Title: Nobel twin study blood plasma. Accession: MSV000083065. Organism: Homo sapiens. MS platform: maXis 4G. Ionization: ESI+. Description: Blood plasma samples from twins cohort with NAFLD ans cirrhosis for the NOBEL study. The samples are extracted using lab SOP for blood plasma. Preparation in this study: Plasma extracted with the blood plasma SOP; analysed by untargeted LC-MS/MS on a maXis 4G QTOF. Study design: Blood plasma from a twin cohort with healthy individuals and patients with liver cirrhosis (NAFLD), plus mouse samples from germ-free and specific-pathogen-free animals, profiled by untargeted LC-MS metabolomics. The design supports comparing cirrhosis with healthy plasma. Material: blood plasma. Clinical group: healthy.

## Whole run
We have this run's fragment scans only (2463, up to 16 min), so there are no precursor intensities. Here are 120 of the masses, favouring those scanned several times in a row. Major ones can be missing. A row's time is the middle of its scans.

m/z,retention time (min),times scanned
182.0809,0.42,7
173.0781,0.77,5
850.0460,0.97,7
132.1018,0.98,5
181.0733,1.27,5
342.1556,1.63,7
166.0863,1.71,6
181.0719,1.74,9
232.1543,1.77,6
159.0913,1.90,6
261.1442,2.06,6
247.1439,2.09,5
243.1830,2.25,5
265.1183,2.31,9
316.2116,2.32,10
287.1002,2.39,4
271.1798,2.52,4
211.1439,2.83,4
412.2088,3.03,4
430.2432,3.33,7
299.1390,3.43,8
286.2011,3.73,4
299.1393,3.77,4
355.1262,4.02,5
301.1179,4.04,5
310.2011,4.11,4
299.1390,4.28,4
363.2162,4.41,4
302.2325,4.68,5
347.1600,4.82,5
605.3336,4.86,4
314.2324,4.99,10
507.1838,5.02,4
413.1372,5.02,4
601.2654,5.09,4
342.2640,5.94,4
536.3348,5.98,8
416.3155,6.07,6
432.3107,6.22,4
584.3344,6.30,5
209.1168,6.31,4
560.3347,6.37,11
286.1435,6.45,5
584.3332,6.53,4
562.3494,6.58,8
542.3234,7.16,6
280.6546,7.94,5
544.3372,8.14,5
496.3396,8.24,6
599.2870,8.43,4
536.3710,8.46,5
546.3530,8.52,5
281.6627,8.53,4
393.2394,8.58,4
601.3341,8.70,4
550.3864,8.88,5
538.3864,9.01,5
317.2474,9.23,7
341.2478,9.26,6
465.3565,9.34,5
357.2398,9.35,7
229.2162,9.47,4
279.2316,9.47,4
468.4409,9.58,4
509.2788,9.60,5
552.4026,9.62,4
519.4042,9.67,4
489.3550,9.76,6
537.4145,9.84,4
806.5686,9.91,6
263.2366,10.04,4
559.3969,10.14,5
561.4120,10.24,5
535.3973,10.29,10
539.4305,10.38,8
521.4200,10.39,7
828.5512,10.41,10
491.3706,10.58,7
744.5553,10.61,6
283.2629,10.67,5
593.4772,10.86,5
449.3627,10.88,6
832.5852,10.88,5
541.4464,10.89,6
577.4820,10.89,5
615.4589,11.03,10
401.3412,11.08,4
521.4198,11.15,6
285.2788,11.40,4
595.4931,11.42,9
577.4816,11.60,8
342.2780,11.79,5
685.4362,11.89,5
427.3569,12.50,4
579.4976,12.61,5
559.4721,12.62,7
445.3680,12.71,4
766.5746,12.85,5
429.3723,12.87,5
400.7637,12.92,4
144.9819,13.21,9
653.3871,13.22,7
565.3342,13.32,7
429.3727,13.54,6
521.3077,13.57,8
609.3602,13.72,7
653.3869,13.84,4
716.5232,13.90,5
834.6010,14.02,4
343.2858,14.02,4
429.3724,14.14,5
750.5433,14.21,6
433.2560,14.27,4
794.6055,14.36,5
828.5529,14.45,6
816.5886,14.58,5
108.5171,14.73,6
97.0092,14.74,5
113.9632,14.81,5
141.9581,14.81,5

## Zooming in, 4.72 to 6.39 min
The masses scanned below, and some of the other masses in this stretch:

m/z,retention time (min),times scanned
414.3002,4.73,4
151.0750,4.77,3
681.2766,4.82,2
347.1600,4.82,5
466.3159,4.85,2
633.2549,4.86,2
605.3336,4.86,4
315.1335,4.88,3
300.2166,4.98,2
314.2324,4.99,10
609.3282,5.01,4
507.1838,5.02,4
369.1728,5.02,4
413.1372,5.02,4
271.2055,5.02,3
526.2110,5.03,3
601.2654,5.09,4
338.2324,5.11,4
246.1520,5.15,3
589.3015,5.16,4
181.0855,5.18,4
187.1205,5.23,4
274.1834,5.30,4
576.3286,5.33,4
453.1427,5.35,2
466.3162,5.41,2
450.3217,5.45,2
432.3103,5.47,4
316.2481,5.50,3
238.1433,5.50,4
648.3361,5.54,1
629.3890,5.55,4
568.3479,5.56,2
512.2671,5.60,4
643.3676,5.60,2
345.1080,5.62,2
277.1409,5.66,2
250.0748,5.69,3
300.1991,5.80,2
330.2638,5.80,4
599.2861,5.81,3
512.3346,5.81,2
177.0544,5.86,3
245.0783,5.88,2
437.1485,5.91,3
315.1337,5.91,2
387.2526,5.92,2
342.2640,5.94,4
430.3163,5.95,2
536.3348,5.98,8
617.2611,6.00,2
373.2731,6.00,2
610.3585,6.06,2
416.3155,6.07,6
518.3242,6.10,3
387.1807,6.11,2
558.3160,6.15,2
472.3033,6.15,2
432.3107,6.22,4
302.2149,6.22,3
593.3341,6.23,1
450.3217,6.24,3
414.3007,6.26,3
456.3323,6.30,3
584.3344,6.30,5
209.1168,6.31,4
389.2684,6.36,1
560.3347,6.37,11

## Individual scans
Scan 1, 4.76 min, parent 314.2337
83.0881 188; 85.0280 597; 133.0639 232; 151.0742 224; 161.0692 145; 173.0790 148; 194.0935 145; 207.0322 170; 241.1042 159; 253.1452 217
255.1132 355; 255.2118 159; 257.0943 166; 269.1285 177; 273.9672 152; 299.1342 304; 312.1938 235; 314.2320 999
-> Tentative composition C17H32NO4+. A better scan would help confirm this. Some main peaks are unassigned, so the spectrum may be mixed.

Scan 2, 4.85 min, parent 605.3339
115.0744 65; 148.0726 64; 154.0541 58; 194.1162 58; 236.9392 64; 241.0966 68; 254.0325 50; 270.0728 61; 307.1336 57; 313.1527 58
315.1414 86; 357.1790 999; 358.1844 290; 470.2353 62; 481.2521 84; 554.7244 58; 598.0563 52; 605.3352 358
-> Likely formula C34H44N4O6 ([M+H]+, ion C34H45N4O6+). Confidence 0.72. Class: Tetrapyrroles and derivatives. A better scan would help confirm this.
Chance of each structure for C34H44N4O6 [M+H]+: C=CC1=C(C)C(Cc2[nH]c(CC3N=C(CC4NC(=O)C(C)C4=CC)C(C)=C3CCC(=O)O)c(CCC(=O)OC)c2C)NC1=O (10%); not listed (90%)
Fragment ions: 115.0744 C6H11O2+; 194.1162 C11H16NO2+; 241.0966 C14H13N2O2+; 313.1527 C18H21N2O3+; 357.1790 C20H25N2O4+; 605.3352 precursor

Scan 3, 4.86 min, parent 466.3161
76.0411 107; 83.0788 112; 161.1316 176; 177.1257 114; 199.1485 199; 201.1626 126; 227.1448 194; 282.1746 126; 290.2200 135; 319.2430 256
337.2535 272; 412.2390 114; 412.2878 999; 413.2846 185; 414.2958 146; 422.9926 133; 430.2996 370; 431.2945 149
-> The ion is C26H44NO6+.

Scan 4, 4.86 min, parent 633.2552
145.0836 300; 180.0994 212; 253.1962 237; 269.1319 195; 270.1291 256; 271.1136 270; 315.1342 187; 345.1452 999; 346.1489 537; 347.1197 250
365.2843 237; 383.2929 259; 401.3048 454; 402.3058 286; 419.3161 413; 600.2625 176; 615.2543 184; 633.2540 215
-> Formula: undetermined. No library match.

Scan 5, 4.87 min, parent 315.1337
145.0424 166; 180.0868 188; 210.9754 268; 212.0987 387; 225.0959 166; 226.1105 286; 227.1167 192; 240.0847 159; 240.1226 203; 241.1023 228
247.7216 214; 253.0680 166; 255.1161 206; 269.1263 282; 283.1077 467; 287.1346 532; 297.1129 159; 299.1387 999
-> Likely formula C17H18N2O4 ([M+H]+, ion C17H19N2O4+). Some main peaks are unassigned, so the spectrum may be mixed.

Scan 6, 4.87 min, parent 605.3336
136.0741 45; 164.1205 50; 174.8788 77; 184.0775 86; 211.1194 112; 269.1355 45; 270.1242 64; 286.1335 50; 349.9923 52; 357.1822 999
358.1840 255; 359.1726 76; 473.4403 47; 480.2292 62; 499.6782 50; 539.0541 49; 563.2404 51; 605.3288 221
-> Likely formula C34H44N4O6 ([M+H]+, ion C34H45N4O6+). Confidence 0.72. Class: Tetrapyrroles and derivatives. A better scan would help confirm this.
Chance of each structure for C34H44N4O6 [M+H]+: C=CC1=C(C)C(Cc2[nH]c(CC3N=C(CC4NC(=O)C(C)C4=CC)C(C)=C3CCC(=O)O)c(CCC(=O)OC)c2C)NC1=O (10%); not listed (90%)
Fragment ions: 211.1194 C11H17NO3+•; 286.1335 C19H16N3+; 357.1822 C23H23N3O+•; 605.3288 precursor

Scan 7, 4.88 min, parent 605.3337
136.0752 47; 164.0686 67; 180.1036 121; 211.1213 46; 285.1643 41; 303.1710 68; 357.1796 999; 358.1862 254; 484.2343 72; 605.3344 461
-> Likely formula C34H44N4O6 ([M+H]+, ion C34H45N4O6+). Confidence 0.72. Class: Tetrapyrroles and derivatives.
Chance of each structure for C34H44N4O6 [M+H]+: C=CC1=C(C)C(Cc2[nH]c(CC3N=C(CC4NC(=O)C(C)C4=CC)C(C)=C3CCC(=O)O)c(CCC(=O)OC)c2C)NC1=O (14%); not listed (86%)
Fragment ions: 136.0752 C8H10NO+; 357.1796 C20H25N2O4+; 358.1862 C20H26N2O4+•; 605.3344 precursor

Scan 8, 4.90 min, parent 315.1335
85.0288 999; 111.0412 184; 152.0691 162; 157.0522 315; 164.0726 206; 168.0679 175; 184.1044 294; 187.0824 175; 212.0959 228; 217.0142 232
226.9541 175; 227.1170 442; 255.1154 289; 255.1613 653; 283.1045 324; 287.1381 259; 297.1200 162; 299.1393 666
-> The ion is C17H19N2O4+.

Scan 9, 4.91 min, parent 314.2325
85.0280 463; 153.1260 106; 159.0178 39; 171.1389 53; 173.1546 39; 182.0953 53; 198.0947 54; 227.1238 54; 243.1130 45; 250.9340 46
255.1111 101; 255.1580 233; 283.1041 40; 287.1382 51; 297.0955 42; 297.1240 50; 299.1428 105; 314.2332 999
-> The ion is C17H32NO4+. Confidence 0.93.
Fragment ions: 85.0280 C4H5O2+; 153.1260 C10H17O+; 255.1580 C14H23O4+ (C3H9N lost); 314.2332 precursor

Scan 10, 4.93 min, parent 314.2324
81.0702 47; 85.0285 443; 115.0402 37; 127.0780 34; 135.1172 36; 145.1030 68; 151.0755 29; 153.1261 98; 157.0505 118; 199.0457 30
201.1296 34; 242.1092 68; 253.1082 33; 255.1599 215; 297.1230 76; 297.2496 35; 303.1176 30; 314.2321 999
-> The ion is C17H32NO4+. Confidence 0.98. Class: Fatty Acyls.
Fragment ions: 81.0702 C6H9+; 85.0285 C4H5O2+; 135.1172 C10H15+; 151.0755 C9H11O2+; 153.1261 C10H17O+; 314.2321 precursor

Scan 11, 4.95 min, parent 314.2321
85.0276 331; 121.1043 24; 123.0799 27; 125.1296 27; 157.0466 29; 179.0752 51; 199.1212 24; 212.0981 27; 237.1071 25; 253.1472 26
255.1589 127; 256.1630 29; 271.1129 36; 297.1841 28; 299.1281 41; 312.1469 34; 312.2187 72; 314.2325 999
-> The ion is C17H32NO4+. Confidence 0.93. Class: Fatty Acyls.
Fragment ions: 85.0276 C4H5O2+; 123.0799 C8H11O+; 255.1589 C14H23O4+ (C3H9N lost); 314.2325 precursor

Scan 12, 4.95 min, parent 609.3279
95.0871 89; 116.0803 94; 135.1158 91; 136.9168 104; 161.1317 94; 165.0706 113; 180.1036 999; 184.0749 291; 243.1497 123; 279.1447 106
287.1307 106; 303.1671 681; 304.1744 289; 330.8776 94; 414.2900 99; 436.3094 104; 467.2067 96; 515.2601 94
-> Likely formula C33H44N4O7 ([M+H]+, ion C33H45N4O7+). Confidence 0.80. Class: Tetrapyrroles and derivatives. A better scan would help confirm this.
Chance of each structure for C33H44N4O7 [M+H]+: CCC1=C(C)C(Cc2[nH]c(Cc3[nH]c(CC4NC(=O)C(C)=C4CCO)c(C)c3CCC(=O)O)c(CCC(=O)O)c2C)NC1=O (22%); CC=C1C(=O)NC(Cc2[nH]c(Cc3[nH]c(=CC4NC(=O)C(C)C4CC)c(=CO)c3CCC(=O)O)c(CCC(=O)O)c2C)C1C (3%); CCC1C(=O)NC(Cc2[nH]c(Cc3[nH]c(C=C4NC(=O)C(C)C4CC)c(C)c3CCC(=O)O)c(CCC(=O)O)c2C)C1=CO (3%); not listed (72%)
Fragment ions: 135.1158 C10H15+; 161.1317 C12H17+; 184.0749 C12H10NO+; 279.1447 C13H19N4O3+; 287.1307 C20H17NO+•; 304.1744 C14H26NO6+; 414.2900 C28H36N3+; 467.2067 C27H31O7+

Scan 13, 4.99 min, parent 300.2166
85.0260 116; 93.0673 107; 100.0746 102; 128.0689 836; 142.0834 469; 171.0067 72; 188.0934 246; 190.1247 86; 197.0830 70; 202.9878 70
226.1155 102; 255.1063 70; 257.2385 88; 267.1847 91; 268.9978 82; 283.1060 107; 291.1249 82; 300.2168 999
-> Tentative composition C16H30NO4+. Some main peaks are unassigned, so the spectrum may be mixed.

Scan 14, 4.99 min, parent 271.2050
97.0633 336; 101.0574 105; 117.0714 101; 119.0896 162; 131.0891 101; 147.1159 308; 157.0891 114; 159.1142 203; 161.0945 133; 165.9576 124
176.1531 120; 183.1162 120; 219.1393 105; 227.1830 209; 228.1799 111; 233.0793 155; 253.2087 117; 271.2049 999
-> The ion is C19H27O+. A better scan would help confirm this. Some main peaks are unassigned, so the spectrum may be mixed.

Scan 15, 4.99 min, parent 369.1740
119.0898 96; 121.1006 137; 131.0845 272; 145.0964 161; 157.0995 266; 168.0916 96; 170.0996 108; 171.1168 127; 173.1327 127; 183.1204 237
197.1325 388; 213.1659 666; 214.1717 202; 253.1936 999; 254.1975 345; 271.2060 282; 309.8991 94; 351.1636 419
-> The ion is C19H29O5S+.

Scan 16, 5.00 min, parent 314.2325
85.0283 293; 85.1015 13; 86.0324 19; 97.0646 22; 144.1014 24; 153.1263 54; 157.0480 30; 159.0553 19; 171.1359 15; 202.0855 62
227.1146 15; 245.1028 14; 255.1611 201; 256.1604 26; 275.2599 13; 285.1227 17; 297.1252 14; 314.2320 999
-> The ion is C17H32NO4+. Confidence 1.00. Class: Fatty Acyls.
Fragment ions: 85.0283 C4H5O2+; 85.1015 C6H13+; 97.0646 C6H9O+; 144.1014 C7H14NO2+; 153.1263 C10H17O+; 314.2320 precursor

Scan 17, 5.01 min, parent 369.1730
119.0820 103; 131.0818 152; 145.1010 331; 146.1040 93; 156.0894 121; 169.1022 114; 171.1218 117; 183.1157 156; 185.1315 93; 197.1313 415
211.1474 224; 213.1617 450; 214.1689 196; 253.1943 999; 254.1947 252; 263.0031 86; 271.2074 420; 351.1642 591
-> The ion is C19H29O5S+. A better scan would help confirm this.

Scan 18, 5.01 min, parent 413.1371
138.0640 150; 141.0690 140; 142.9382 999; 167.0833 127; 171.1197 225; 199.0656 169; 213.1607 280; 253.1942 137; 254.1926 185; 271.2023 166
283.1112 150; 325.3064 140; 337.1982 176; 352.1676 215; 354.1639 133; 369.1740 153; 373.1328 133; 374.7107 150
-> Small ions: 141.0690 C11H9+. Formula: undetermined. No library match.

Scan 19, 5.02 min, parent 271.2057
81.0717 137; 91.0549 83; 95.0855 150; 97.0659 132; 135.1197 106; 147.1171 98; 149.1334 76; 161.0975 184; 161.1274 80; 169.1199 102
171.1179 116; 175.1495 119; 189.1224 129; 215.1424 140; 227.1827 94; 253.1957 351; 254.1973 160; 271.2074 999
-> Precursor loses H2O to 253.1957, C4H8 to 215.1424. Small ions: 95.0855 C7H11+. Formula: undetermined. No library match.

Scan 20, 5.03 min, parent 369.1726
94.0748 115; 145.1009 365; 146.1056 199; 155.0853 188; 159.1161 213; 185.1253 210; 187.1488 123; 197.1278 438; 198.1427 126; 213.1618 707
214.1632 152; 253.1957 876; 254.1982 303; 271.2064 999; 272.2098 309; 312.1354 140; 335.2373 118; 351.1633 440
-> The ion is C19H29O5S+. Some main peaks are unassigned, so the spectrum may be mixed.

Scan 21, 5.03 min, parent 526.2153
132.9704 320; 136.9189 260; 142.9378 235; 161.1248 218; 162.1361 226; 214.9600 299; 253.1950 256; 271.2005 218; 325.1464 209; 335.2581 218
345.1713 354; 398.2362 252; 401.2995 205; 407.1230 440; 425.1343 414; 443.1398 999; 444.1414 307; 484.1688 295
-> Precursor loses C3H6 to 484.1688. Formula: undetermined. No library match.

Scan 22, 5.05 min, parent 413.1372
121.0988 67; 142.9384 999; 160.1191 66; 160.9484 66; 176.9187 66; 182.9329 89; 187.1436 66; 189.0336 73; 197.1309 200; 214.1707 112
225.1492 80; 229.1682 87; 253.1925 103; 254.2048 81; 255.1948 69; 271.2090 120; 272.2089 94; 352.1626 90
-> Formula: undetermined. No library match.

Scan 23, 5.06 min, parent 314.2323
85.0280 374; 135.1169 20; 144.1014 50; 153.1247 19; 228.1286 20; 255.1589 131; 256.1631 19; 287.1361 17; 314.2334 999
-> acylcarnitine; CAR 10:1; C17H31NO4; [M+H]+.
Fragment ions: 85.0280 C4H5O2+; 135.1169 C10H15+; 144.1014 C7H14NO2+; 255.1589 C14H23O4+ (C3H9N lost); 314.2334 precursor

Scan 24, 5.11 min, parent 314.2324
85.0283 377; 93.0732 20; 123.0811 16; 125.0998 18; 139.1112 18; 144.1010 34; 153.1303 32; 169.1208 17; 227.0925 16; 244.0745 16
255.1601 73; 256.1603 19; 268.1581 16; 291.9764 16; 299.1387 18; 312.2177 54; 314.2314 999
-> acylcarnitine; CAR 10:1; C17H31NO4; [M+H]+.
Fragment ions: 85.0283 C4H5O2+; 139.1112 C9H15O+; 144.1010 C7H14NO2+; 169.1208 C10H17O2+; 314.2314 precursor

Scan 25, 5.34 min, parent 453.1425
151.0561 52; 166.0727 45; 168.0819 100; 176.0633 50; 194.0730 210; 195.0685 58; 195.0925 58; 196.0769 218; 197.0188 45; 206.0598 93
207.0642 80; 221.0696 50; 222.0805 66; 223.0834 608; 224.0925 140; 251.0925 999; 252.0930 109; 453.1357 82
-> Likely formula C22H21ClN6O3 ([M+H]+, ion C22H22ClN6O3+). Confidence 0.90.
Chance of each structure for C22H21ClN6O3 [M+H]+: CCCCc1nc(Cl)c(C(=O)O)n1Cc1ccc(-c2ccccc2-c2nn[nH]n2)c(O)c1 (in silico) (9%); CCCCc1nc(Cl)c(C(=O)O)n1Cc1ccc(-c2ccc(O)cc2-c2nn[nH]n2)cc1 (8%); CCCCc1nc(Cl)c(C(=O)O)n1Cc1ccc(-c2cc(O)ccc2-c2nn[nH]n2)cc1 (in silico) (4%); not listed (79%)
Fragment ions: 194.0730 C11H13ClN+; 195.0685 C10H12ClN2+; 195.0925 C12H16Cl+; 206.0598 C14H8NO+; 207.0642 C6H12ClN4O2+; 221.0696 C14H9N2O+; 224.0925 C12H10N5+; 251.0925 C14H11N4O+

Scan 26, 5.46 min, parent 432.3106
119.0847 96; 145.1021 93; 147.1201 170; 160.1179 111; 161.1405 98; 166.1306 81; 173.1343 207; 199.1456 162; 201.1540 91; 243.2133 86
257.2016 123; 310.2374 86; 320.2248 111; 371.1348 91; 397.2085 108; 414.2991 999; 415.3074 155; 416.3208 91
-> The ion is C26H42NO4+. Confidence 0.99.
Fragment ions: 119.0847 C9H11+; 310.2374 C18H32NO3+; 414.2991 C26H40NO3+ (H2O lost); 415.3074 C26H41NO3+•

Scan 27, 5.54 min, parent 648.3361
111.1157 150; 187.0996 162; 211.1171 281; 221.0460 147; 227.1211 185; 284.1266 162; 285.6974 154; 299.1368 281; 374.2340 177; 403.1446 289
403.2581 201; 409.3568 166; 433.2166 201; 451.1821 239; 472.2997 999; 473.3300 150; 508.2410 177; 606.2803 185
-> Tentative composition C32H51NNaO11+. A better scan would help confirm this.

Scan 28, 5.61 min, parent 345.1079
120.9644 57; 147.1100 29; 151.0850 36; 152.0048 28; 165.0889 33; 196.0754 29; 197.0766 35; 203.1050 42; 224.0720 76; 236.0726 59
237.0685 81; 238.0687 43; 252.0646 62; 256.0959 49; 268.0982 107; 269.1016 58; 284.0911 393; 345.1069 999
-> Likely formula C17H16N2O6 ([M+H]+, ion C17H17N2O6+).

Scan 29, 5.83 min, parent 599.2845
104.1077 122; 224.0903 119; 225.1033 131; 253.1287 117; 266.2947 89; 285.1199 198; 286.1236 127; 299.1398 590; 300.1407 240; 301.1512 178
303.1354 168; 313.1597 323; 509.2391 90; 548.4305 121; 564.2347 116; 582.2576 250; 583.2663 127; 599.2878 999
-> Tentative composition C34H39N4O6+. A better scan would help confirm this. Confidence 0.86.
Chance of each structure for C34H38N4O6 [M+H]+: CN1CCC23c4c5ccc(O)c4OC2C(=NN=C2CCC4(O)C6Cc7ccc(O)c8c7C4(CCN6C)C2O8)CCC3(O)C1C5 (6%); C=CC1=C(C)C(=O)NC1=Cc1[nH]c(C(C)c2[nH]c(C=C3NC(=O)C(C)=C3C=C)c(C)c2CCC(=O)O)c(CCC(=O)O)c1C (5%); C=CC1=C(C)C(=O)NC1=Cc1[nH]c(Cc2[nH]c(C=C3NC(=O)C(C)=C3C=C)c(C)c2CCC(=O)OC)c(CCC(=O)O)c1C (3%); C=CC1=C(C)C(=Cc2[nH]c(Cc3[nH]c(C=C4NC(=O)C(C)=C4C=C)c(C)c3CCC(=O)O)c(CCC(=O)OC)c2C)NC1=O (3%); not listed (83%)
Fragment ions: 104.1077 C5H14NO+; 224.0903 C11H14NO4+; 253.1287 C11H17N4O3+; 285.1199 C13H19NO6+•; 299.1398 C20H17N3+•; 301.1512 C14H23NO6+•; 303.1354 C19H17N3O+•; 509.2391 C27H33N4O6+ (C7H6 lost); 582.2576 C34H36N3O6+ (NH3 lost); 583.2663 C34H37N3O6+•; 599.2878 precursor

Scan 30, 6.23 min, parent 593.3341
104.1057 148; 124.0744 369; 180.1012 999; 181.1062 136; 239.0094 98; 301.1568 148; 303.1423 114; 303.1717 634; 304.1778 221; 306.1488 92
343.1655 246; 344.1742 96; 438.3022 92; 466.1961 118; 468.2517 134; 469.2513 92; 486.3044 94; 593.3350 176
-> Likely formula C33H44N4O6 ([M+H]+, ion C33H45N4O6+). Confidence 0.89. Class: Tetrapyrroles and derivatives.
Chance of each structure for C33H44N4O6 [M+H]+: Urobilinogen, CCC1=C(C)C(Cc2[nH]c(Cc3[nH]c(CC4NC(=O)C(C)=C4CC)c(C)c3CCC(=O)O)c(CCC(=O)O)c2C)NC1=O (47%); not listed (53%)
Fragment ions: 180.1012 C10H14NO2+; 301.1568 C22H21O+; 303.1423 C12H21N3O6+•; 303.1717 C20H21N3+•; 306.1488 C20H20NO2+; 343.1655 C19H23N2O4+; 344.1742 C22H22N3O+; 466.1961 C25H28N3O6+; 468.2517 C31H34NO3+; 593.3350 precursor

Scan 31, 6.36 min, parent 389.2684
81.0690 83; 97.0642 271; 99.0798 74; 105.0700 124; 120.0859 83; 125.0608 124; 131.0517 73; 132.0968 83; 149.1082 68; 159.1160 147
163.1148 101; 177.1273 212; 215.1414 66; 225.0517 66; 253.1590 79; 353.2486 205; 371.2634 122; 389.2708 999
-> Small ions: 159.1160 C12H15+, 105.0700 C8H9+, 99.0798 C6H11O+, 97.0642 C6H9O+, 81.0690 C6H9+. Formula: undetermined. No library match.

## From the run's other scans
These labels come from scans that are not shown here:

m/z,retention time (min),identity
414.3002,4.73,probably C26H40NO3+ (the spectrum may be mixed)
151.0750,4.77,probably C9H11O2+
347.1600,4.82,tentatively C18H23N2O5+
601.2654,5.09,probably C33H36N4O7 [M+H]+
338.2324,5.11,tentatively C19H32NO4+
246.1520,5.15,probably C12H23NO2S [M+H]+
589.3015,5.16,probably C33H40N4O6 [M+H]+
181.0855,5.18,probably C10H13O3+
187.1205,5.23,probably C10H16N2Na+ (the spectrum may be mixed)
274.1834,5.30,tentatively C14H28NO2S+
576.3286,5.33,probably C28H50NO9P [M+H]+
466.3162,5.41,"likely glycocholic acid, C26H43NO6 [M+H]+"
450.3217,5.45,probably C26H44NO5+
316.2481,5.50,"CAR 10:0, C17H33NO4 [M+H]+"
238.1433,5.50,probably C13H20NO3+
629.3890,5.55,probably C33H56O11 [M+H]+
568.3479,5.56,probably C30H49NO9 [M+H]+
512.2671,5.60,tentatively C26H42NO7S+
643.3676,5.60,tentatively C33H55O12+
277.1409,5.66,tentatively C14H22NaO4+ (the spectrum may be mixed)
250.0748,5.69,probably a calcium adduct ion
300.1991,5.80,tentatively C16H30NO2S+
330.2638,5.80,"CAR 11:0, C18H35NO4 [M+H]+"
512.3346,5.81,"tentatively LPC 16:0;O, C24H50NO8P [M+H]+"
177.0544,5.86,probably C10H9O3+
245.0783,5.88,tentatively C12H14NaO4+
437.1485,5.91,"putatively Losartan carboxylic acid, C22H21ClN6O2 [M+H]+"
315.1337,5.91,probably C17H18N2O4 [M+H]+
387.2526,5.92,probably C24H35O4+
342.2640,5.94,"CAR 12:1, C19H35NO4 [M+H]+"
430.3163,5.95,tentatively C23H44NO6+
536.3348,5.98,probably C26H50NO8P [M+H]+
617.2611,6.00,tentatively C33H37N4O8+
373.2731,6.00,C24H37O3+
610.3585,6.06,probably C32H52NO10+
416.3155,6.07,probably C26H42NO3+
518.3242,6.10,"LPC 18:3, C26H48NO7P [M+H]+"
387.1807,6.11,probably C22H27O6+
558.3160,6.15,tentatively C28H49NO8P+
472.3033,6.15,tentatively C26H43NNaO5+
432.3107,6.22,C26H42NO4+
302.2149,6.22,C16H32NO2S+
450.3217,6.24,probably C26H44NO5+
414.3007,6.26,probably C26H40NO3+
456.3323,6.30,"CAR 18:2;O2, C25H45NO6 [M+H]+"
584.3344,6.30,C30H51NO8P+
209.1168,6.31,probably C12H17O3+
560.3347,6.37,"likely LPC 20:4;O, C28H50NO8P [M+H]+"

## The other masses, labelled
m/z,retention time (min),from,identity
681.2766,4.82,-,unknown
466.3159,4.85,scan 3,probably C26H44NO6+
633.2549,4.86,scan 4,unknown
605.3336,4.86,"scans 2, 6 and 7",probably C34H44N4O6 [M+H]+
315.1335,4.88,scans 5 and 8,probably C17H18N2O4 [M+H]+ (the spectrum may be mixed)
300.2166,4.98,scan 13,tentatively C16H30NO4+ (the spectrum may be mixed)
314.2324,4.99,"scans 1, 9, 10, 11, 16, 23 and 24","CAR 10:1, C17H31NO4 [M+H]+"
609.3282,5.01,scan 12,probably C33H44N4O7 [M+H]+
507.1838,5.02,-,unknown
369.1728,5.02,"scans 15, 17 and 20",probably C19H29O5S+
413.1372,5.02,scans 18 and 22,unknown
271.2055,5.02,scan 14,probably C19H27O+ (the spectrum may be mixed)
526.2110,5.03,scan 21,unknown
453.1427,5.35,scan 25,probably C22H21ClN6O3 [M+H]+
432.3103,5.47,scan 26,C26H42NO4+
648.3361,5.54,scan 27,tentatively C32H51NNaO11+
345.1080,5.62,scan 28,probably C17H16N2O6 [M+H]+
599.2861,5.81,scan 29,tentatively C34H39N4O6+
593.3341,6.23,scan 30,probably C33H44N4O6 [M+H]+
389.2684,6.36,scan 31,unknown